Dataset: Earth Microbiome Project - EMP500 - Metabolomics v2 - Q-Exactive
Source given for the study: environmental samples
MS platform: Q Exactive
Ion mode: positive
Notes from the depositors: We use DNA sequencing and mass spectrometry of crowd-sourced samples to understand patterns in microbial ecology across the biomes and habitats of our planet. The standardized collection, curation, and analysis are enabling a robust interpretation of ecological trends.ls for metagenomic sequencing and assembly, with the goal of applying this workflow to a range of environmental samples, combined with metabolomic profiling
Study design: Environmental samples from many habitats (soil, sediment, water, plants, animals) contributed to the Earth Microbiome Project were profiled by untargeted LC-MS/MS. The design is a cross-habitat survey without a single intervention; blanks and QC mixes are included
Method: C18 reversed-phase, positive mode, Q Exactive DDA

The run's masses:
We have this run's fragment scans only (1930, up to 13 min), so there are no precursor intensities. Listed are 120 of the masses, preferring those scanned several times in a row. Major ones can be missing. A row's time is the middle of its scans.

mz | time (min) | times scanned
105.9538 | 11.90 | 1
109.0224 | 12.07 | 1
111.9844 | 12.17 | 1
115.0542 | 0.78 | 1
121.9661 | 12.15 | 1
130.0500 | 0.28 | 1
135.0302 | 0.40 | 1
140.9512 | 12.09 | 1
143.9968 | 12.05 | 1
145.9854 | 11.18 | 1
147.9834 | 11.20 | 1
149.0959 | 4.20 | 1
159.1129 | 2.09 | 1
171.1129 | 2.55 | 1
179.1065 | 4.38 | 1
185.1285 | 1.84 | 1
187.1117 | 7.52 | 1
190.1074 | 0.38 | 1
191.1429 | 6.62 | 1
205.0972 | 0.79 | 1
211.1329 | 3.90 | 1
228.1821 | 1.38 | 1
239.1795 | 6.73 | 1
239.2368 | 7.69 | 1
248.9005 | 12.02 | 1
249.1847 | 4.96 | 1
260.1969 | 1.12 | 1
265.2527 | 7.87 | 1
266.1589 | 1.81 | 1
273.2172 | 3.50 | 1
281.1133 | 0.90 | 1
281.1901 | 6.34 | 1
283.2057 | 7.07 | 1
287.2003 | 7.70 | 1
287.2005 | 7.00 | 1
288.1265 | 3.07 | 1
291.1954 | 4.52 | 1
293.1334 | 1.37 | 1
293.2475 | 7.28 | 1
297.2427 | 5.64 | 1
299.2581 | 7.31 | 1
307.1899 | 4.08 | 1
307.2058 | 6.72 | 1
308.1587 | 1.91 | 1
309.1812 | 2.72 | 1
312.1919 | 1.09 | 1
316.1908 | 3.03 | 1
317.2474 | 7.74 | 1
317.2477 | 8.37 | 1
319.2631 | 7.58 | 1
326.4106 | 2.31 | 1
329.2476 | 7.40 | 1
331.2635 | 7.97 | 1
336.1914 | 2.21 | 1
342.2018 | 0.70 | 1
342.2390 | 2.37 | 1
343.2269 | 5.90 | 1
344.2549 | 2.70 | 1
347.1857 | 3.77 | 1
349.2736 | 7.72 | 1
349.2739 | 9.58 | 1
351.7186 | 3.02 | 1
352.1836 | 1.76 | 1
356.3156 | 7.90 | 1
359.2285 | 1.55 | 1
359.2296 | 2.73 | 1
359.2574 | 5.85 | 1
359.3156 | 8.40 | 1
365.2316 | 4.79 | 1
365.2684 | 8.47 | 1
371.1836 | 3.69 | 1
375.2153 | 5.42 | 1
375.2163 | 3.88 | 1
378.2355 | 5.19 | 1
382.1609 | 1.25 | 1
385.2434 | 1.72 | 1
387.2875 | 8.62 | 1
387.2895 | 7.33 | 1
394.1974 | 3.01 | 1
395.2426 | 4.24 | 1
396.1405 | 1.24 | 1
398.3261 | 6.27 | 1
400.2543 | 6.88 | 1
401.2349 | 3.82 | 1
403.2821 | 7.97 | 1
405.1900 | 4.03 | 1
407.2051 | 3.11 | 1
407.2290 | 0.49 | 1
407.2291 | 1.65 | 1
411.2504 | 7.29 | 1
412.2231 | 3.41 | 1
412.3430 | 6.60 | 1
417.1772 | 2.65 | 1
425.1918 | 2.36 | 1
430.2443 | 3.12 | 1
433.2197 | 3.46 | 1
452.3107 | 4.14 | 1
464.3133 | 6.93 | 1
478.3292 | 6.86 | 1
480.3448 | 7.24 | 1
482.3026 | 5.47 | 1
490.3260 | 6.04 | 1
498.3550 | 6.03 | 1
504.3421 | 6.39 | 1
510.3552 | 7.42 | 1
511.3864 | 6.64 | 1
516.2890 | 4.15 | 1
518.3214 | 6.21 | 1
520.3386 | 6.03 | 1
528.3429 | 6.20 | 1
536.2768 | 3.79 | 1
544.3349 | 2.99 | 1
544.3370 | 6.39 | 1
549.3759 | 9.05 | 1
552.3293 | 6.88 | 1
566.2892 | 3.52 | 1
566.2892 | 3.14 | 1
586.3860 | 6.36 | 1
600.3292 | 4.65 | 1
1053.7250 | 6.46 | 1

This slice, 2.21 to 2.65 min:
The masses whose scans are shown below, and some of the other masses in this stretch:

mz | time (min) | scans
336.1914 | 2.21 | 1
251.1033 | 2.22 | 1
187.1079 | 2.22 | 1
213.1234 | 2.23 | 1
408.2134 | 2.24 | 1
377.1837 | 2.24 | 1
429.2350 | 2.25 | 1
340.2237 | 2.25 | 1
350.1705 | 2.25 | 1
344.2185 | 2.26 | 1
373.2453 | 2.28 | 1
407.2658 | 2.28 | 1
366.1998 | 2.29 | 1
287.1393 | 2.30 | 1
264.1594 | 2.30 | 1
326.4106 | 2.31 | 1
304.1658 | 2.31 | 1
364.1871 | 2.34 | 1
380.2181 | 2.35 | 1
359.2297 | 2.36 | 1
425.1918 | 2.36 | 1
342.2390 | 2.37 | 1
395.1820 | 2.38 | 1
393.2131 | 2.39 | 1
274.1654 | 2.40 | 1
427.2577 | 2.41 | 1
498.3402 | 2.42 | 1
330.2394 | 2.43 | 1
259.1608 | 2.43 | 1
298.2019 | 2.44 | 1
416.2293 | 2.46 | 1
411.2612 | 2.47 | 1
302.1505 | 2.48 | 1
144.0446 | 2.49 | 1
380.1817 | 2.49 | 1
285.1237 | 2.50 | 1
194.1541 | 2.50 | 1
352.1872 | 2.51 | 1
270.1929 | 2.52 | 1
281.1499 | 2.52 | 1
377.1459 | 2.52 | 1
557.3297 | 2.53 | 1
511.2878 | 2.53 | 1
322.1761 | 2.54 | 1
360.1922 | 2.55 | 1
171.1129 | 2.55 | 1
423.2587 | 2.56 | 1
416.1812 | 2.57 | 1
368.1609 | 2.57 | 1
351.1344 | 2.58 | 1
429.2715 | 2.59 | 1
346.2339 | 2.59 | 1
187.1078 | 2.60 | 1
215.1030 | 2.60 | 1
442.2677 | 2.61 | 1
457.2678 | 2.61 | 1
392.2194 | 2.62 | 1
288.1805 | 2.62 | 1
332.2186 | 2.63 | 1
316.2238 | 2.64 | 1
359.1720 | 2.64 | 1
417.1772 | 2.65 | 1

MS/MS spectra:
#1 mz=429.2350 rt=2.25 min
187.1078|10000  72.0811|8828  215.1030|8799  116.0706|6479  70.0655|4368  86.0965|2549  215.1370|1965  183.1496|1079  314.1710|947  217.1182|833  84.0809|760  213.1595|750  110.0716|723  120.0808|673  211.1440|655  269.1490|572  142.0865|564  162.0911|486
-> Likely formula C19H32N4O7 ([M+H]+, ion C19H33N4O7+). (p = 0.98)

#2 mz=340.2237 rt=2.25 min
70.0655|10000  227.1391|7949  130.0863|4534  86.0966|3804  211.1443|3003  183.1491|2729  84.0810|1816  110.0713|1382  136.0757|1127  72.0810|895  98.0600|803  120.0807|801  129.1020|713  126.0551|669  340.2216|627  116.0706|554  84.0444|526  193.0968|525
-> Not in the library, but it fragments like diprotin A (CCC(C)C(N)C(=O)N1CCCC1C(=O)NC(C(=O)O)C(C)CC) offset by -2.0157 = -H2. So [M+H]+ of C17H29N3O4. The link is tentative.

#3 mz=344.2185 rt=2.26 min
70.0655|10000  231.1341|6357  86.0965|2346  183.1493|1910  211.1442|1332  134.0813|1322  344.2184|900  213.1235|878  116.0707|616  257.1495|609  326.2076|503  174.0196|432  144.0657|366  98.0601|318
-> Level 3: related to the [M+H]+ ion of diprotin A, CCC(C)C(N)C(=O)N1CCCC1C(=O)NC(C(=O)O)C(C)CC, with +O -CH2 (+1.9793 Da). Ion C16H30N3O5+, neutral C16H29N3O5. The link is tentative.

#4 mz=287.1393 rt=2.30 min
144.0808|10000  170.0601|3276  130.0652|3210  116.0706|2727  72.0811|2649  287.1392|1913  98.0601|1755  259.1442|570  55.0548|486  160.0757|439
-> Composition C16H19N2O3+; not identified further. (p = 0.99) Likely class: Carboxylic acids and derivatives.

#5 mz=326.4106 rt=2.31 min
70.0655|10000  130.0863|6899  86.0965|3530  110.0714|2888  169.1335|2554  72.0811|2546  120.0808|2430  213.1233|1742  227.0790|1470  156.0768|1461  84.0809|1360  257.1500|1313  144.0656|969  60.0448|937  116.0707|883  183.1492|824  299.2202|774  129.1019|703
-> By mass alone: 120.0808 C8H10N+, 110.0714 C5H8N3+, 86.0965 C5H12N+, 72.0811 C4H10N+, 70.0655 C4H8N+.

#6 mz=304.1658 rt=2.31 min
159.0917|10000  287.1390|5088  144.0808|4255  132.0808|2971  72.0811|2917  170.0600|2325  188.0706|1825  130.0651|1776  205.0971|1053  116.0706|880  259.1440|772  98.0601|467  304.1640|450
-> Precursor loses NH3 to 287.1390. Likely tryptophylvaline, CC(C)C(NC(=O)C(N)Cc1c[nH]c2ccccc12)C(=O)O or a close isomer (C16H21N3O3, [M+H]+). (p = 0.75) Likely class: Carboxylic acids and derivatives.

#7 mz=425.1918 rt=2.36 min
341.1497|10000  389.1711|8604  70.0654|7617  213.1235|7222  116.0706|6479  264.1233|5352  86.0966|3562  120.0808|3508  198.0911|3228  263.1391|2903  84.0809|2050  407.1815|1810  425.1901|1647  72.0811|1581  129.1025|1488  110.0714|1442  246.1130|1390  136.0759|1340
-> Likely formula C20H28N2O8 ([M+H]+, ion C20H29N2O8+). (p = 0.94). Likely class: Carboxylic acids and derivatives.
Structure candidates for C20H28N2O8 [M+H]+, most likely first: O=C(CNC(Cc1ccccc1)C(=O)N1CCCC1C(=O)O)C(O)C(O)C(O)CO (in silico) 0.13; O=C(O)C1CCCN1C(=O)C(Cc1ccccc1)NCC1(O)OC(CO)C(O)C1O (in silico) 0.04; not listed 0.83

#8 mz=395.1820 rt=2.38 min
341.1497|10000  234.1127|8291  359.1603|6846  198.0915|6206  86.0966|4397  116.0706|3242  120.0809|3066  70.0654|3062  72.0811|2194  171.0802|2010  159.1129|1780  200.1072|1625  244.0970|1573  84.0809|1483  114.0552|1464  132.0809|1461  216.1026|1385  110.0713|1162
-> Composition C19H27N2O7+; not identified further. (p = 0.97) Likely class: Carboxylic acids and derivatives.

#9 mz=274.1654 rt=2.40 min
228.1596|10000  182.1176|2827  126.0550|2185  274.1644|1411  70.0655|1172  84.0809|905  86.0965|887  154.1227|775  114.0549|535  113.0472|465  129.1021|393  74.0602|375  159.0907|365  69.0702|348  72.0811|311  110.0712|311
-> Best ion formula, uncertain: C13H24NO5+. (p = 0.80) Likely class: Carboxylic acids and derivatives.

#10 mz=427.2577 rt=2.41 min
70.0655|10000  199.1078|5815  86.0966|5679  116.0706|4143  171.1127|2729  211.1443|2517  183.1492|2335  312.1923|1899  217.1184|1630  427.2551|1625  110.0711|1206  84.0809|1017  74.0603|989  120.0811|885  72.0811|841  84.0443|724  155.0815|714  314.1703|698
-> By mass alone: 171.1127 C8H15N2O2+, 116.0706 C5H10NO2+, 110.0711 C5H8N3+, 86.0966 C5H12N+, 70.0655 C4H8N+. Candidate ion formulas, none certain: C25H35N2O4+ 0.46.

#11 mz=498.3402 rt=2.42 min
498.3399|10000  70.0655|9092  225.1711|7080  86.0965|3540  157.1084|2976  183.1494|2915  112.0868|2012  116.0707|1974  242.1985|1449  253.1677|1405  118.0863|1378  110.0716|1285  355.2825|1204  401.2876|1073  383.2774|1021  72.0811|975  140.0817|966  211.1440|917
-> Likely formula C23H43N7O5 ([M+H]+, ion C23H44N7O5+). (p = 0.98)

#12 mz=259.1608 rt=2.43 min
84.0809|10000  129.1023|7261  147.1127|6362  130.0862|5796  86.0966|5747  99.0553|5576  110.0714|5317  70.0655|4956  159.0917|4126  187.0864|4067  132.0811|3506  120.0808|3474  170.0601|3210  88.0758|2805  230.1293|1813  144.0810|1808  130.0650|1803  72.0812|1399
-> Possibly a dimer of the ion at 130.0862. By mass alone: 129.1023 C6H13N2O+, 110.0714 C5H8N3+, 86.0966 C5H12N+, 84.0809 C5H10N+, 70.0655 C4H8N+.

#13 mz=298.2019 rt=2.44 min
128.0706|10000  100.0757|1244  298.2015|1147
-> By mass alone: 128.0706 C6H10NO2+, 100.0757 C5H10NO+. Candidate ion formulas, none certain: C16H28NO4+ 0.61.

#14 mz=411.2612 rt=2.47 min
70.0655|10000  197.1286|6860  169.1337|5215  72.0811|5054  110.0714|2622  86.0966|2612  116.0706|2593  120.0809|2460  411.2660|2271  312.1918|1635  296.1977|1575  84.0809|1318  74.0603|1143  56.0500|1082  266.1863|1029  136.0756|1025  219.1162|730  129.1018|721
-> Likely formula C20H34N4O5 ([M+H]+, ion C20H35N4O5+). (p = 0.92). Likely class: Polypeptides.
Structure candidates for C20H34N4O5 [M+H]+, most likely first: CC(C)C(N)C(=O)N1CCCC1C(=O)NC(C(=O)N1CCCC1C(=O)O)C(C)C (in silico) 0.21; Pro-Val-Val-Pro, CC(C)C(NC(=O)C1CCCN1)C(=O)NC(C(=O)N1CCCC1C(=O)O)C(C)C 0.04; not listed 0.75

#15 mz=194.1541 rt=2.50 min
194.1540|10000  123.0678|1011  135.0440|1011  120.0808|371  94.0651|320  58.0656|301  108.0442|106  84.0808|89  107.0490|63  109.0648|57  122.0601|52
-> Likely formula C12H19NO ([M+H]+, ion C12H20NO+). (p = 0.84)

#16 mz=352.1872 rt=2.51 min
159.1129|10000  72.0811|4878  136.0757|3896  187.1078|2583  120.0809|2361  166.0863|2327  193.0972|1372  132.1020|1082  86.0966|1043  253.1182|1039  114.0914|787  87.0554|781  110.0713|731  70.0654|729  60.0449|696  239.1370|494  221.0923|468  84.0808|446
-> Tentatively Val-Ser-Phe, CC(C)C(N)C(=O)NC(CO)C(=O)NC(Cc1ccccc1)C(=O)O or a related isomer (C17H25N3O5, [M+H]+). (p = 0.70) Likely class: Polypeptides.

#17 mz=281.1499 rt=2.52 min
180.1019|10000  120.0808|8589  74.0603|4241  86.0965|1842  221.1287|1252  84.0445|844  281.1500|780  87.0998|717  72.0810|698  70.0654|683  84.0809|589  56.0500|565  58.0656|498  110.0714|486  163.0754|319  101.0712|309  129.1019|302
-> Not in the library, but it fragments like H-Thr-Phe-OH (CC(O)C(N)C(=O)NC(Cc1ccccc1)C(=O)O) offset by +14.0157 = +CH2. Likely C14H20N2O4, observed as [M+H]+. Likely change: one more CH2 (methylated form or homolog). Treat the relationship as a lead only.

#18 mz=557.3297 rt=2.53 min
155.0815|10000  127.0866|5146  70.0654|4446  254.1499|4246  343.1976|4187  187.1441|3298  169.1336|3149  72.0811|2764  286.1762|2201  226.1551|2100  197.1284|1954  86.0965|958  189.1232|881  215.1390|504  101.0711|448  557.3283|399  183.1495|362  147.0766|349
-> Likely formula C25H44N6O8 ([M+H]+, ion C25H45N6O8+). (p = 0.99)

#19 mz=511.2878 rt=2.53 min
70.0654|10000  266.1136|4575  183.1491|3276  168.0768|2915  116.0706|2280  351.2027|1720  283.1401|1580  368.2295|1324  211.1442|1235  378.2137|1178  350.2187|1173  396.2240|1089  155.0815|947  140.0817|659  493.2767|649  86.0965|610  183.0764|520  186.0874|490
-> Likely formula C23H38N6O7 ([M+H]+, ion C23H39N6O7+). (p = 1.00).
Structure candidates for C23H38N6O7 [M+H]+, most likely first: CC(C)CC(NC(=O)C1CCCN1C(=O)CNC(=O)C(N)CCC(N)=O)C(=O)N1CCCC1C(=O)O (in silico) 0.06; CCC(C)C(NC(=O)C1CCCN1C(=O)CNC(=O)C(N)CCC(N)=O)C(=O)N1CCCC1C(=O)O (in silico) 0.05; not listed 0.89

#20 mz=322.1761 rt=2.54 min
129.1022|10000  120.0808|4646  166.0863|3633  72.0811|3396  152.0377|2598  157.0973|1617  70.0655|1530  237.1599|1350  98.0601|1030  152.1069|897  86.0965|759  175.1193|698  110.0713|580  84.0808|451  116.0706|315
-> Tentatively Val-Gly-Phe, CC(C)C(N)C(=O)NCC(=O)NC(Cc1ccccc1)C(=O)O or a related isomer (C16H23N3O4, [M+H]+). (p = 0.65) Likely class: Polypeptides.

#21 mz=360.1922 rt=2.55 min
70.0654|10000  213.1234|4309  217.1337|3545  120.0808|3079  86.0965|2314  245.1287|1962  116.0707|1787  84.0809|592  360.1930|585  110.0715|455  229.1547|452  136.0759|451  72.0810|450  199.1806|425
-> Tentatively Phe-Pro-Pro, NC(Cc1ccccc1)C(=O)N1CCCC1C(=O)N1CCCC1C(=O)O or a related isomer (C19H25N3O4, [M+H]+). (p = 0.70) Likely class: Polypeptides.

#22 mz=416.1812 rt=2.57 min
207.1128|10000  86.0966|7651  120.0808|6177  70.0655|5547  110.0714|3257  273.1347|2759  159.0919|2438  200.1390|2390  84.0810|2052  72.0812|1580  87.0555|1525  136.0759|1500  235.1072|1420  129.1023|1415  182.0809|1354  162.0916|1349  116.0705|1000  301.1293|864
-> Likely formula C21H25N3O6 ([M+H]+, ion C21H26N3O6+). (p = 0.93).
Structure candidates for C21H25N3O6 [M+H]+, most likely first: Ser-Phe-Tyr, NC(CO)C(=O)NC(Cc1ccccc1)C(=O)NC(Cc1ccc(O)cc1)C(=O)O 0.50; Phe-Ser-Tyr, NC(Cc1ccccc1)C(=O)NC(CO)C(=O)NC(Cc1ccc(O)cc1)C(=O)O 0.08; Ala-Tyr-Tyr, CC(N)C(=O)NC(Cc1ccc(O)cc1)C(=O)NC(Cc1ccc(O)cc1)C(=O)O 0.03; not listed 0.39

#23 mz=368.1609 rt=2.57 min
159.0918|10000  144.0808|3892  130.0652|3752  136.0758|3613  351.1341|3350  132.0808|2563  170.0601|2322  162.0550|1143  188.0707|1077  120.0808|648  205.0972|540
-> Precursor loses NH3 to 351.1341. Likely Tryptophyltyrosine, NC(Cc1c[nH]c2ccccc12)C(=O)NC(Cc1ccc(O)cc1)C(=O)O or a close isomer (C20H21N3O4, [M+H]+). (p = 0.72) Likely class: Carboxylic acids and derivatives.

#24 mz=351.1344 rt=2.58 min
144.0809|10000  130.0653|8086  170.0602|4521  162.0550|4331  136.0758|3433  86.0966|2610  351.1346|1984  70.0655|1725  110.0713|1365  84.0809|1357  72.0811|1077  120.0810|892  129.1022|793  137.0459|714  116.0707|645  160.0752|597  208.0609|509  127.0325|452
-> Appears at about the same time as scan 23, and together they fit one molecule, C20H21N3O4, as [M+H]+ there and [M+H-NH3]+ here. Without that clue: By mass alone: 144.0809 C10H10N+, 136.0758 C8H10NO+, 130.0653 C9H8N+, 86.0966 C5H12N+, 70.0655 C4H8N+. Candidate ion formulas, none certain: C20H19N2O4+ 0.80. If right, neutral C20H18N2O4, [M+H]+.

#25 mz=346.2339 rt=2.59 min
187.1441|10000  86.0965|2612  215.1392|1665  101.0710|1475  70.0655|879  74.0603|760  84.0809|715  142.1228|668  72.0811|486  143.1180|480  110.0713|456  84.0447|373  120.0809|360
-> Likely formula C16H31N3O5 ([M+H]+, ion C16H32N3O5+). (p = 0.97). Likely class: Polypeptides.
Structure candidates for C16H31N3O5 [M+H]+, most likely first: Thr-Ile-Ile, CCC(C)C(NC(=O)C(NC(=O)C(N)C(C)O)C(C)CC)C(=O)O 0.13; Thr-Ile-Leu, CCC(C)C(NC(=O)C(N)C(C)O)C(=O)NC(CC(C)C)C(=O)O 0.07; Thr-Leu-Ile, CCC(C)C(NC(=O)C(CC(C)C)NC(=O)C(N)C(C)O)C(=O)O 0.05; not listed 0.75

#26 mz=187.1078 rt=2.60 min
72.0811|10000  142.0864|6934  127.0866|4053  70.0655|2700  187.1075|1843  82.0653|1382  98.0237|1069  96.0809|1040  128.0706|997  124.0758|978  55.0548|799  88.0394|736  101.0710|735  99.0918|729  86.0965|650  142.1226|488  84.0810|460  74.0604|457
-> Composition C8H15N2O3+; not identified further. (p = 0.99)

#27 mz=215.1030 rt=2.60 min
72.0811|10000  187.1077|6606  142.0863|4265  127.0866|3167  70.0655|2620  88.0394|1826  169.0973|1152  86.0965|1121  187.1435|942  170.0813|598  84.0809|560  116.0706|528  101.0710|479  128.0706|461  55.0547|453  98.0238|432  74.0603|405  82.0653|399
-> Likely formula C9H14N2O4 ([M+H]+, ion C9H15N2O4+). (p = 0.76)

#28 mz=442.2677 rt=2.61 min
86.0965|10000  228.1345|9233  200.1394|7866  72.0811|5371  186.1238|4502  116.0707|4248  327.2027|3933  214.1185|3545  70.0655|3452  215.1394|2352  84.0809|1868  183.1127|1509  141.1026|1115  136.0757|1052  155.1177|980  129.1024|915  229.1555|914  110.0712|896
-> Likely formula C20H35N5O6 ([M+H]+, ion C20H36N5O6+). (p = 0.90). Likely class: Carboxylic acids and derivatives.
Structure candidates for C20H35N5O6 [M+H]+, most likely first: CCC(C)C(NC(=O)C(N)CC(N)=O)C(=O)NC(C(=O)N1CCCC1C(=O)O)C(C)C (in silico) 0.10; CC(C)CC(NC(=O)C(N)CC(N)=O)C(=O)NC(C(=O)N1CCCC1C(=O)O)C(C)C (in silico) 0.03; not listed 0.87

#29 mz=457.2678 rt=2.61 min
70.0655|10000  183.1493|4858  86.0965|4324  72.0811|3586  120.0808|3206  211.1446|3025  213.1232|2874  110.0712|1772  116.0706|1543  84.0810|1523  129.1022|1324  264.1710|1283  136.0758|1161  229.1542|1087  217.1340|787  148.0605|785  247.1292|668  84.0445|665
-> Likely formula C21H36N4O7 ([M+H]+, ion C21H37N4O7+). (p = 0.96).
Structure candidates for C21H36N4O7 [M+H]+, most likely first: CC(C)CC(NC(=O)C1CCCN1)C(=O)NC(CCC(=O)O)C(=O)NC(C(=O)O)C(C)C (in silico) 0.09; CCC(C)C(NC(=O)C1CCCN1)C(=O)NC(CCC(=O)O)C(=O)NC(C(=O)O)C(C)C (in silico) 0.05; not listed 0.86

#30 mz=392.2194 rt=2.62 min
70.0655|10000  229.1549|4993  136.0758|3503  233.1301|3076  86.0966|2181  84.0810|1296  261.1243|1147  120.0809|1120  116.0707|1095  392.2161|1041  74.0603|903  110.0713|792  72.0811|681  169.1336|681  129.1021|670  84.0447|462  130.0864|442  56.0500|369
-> Tentatively Tyr-Pro-Ile, CCC(C)C(NC(=O)C1CCCN1C(=O)C(N)Cc1ccc(O)cc1)C(=O)O or a related isomer (C20H29N3O5, [M+H]+). (p = 0.52).
Structure candidates for C20H29N3O5 [M+H]+, most likely first: Tyr-Pro-Ile, CCC(C)C(NC(=O)C1CCCN1C(=O)C(N)Cc1ccc(O)cc1)C(=O)O 0.18; Tyr-Pro-Leu, CC(C)CC(NC(=O)C1CCCN1C(=O)C(N)Cc1ccc(O)cc1)C(=O)O 0.18; not listed 0.64

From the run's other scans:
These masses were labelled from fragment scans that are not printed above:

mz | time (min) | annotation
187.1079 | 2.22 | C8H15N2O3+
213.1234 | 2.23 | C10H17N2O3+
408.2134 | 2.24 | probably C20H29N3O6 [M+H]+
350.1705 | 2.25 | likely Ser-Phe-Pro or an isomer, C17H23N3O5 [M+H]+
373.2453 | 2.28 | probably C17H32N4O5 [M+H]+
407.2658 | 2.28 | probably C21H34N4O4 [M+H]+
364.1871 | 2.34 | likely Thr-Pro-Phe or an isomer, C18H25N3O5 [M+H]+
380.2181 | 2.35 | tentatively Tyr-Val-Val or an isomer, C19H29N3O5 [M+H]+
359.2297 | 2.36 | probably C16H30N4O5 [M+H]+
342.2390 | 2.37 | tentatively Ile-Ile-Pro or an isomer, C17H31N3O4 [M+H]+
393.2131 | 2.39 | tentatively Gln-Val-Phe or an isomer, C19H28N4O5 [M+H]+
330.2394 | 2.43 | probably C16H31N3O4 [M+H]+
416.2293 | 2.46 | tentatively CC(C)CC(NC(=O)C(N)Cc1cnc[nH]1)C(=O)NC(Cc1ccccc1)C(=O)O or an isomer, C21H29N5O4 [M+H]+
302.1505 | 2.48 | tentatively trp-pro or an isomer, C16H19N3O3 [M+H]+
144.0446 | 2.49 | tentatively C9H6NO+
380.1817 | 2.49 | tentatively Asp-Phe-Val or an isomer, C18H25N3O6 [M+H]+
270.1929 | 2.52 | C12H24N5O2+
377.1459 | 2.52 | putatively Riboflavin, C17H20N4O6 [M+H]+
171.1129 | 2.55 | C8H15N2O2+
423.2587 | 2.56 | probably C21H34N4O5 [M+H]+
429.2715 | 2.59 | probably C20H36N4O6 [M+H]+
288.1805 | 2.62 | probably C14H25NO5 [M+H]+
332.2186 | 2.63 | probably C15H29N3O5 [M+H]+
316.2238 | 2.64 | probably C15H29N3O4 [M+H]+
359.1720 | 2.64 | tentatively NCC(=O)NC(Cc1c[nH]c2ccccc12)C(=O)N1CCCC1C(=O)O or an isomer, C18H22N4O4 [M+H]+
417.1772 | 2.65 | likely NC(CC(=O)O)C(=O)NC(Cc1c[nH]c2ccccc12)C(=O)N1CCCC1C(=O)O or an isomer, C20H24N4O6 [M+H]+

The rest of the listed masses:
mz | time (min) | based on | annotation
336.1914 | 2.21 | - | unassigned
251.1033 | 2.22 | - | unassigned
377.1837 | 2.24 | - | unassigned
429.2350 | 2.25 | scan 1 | probably C19H32N4O7 [M+H]+
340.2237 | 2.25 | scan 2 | probably C17H29N3O4 [M+H]+
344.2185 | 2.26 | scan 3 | probably C16H29N3O5 [M+H]+
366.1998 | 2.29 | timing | probably [M+Na]+ of the molecule that gives 344.2185 (C16H29N3O5)
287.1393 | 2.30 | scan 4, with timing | probably [M+H-NH3]+ of the molecule that gives 304.1658 (likely tryptophylvaline or an isomer)
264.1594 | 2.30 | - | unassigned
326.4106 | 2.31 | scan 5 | unassigned
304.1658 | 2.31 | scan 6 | likely tryptophylvaline or an isomer, C16H21N3O3 [M+H]+
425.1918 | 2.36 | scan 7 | probably C20H28N2O8 [M+H]+
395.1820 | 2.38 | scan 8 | C19H27N2O7+
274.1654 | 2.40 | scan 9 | tentatively C13H24NO5+
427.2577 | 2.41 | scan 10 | unassigned
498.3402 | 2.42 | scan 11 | probably C23H43N7O5 [M+H]+
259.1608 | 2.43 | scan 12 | unassigned
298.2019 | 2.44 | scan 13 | unassigned
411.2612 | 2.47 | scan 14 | probably C20H34N4O5 [M+H]+
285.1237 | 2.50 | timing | probably [M+H-NH3]+ of the molecule that gives 302.1505 (tentatively trp-pro or an isomer)
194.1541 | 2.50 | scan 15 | probably C12H19NO [M+H]+
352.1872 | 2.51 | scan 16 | tentatively Val-Ser-Phe or an isomer, C17H25N3O5 [M+H]+
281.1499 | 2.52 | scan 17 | probably C14H20N2O4 [M+H]+
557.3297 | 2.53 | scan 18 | probably C25H44N6O8 [M+H]+
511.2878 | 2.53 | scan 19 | probably C23H38N6O7 [M+H]+
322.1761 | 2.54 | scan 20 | tentatively Val-Gly-Phe or an isomer, C16H23N3O4 [M+H]+
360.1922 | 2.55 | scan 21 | tentatively Phe-Pro-Pro or an isomer, C19H25N3O4 [M+H]+
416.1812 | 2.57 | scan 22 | probably C21H25N3O6 [M+H]+
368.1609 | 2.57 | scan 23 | likely Tryptophyltyrosine or an isomer, C20H21N3O4 [M+H]+
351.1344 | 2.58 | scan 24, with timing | probably [M+H-NH3]+ of the molecule that gives 368.1609 (likely Tryptophyltyrosine or an isomer)
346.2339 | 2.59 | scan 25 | probably C16H31N3O5 [M+H]+
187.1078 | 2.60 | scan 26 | C8H15N2O3+
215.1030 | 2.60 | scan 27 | probably C9H14N2O4 [M+H]+
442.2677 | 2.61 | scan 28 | probably C20H35N5O6 [M+H]+
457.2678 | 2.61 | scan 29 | probably C21H36N4O7 [M+H]+
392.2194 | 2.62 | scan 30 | tentatively Tyr-Pro-Ile or an isomer, C20H29N3O5 [M+H]+

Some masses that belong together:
- At 2.26 min, 2 masses probably come from one molecule, C16H29N3O5: 344.2185 [M+H]+ and 366.1998 [M+Na]+.
- At 2.31 min, 2 masses probably come from one molecule, likely tryptophylvaline or an isomer (C16H21N3O3): 304.1658 [M+H]+ and 287.1393 [M+H-NH3]+.
- At 2.48 min, 2 masses probably come from one molecule, tentatively trp-pro or an isomer (C16H19N3O3): 302.1505 [M+H]+ and 285.1237 [M+H-NH3]+.
- At 2.57 min, 2 masses probably come from one molecule, likely Tryptophyltyrosine or an isomer (C20H21N3O4): 368.1609 [M+H]+ and 351.1344 [M+H-NH3]+.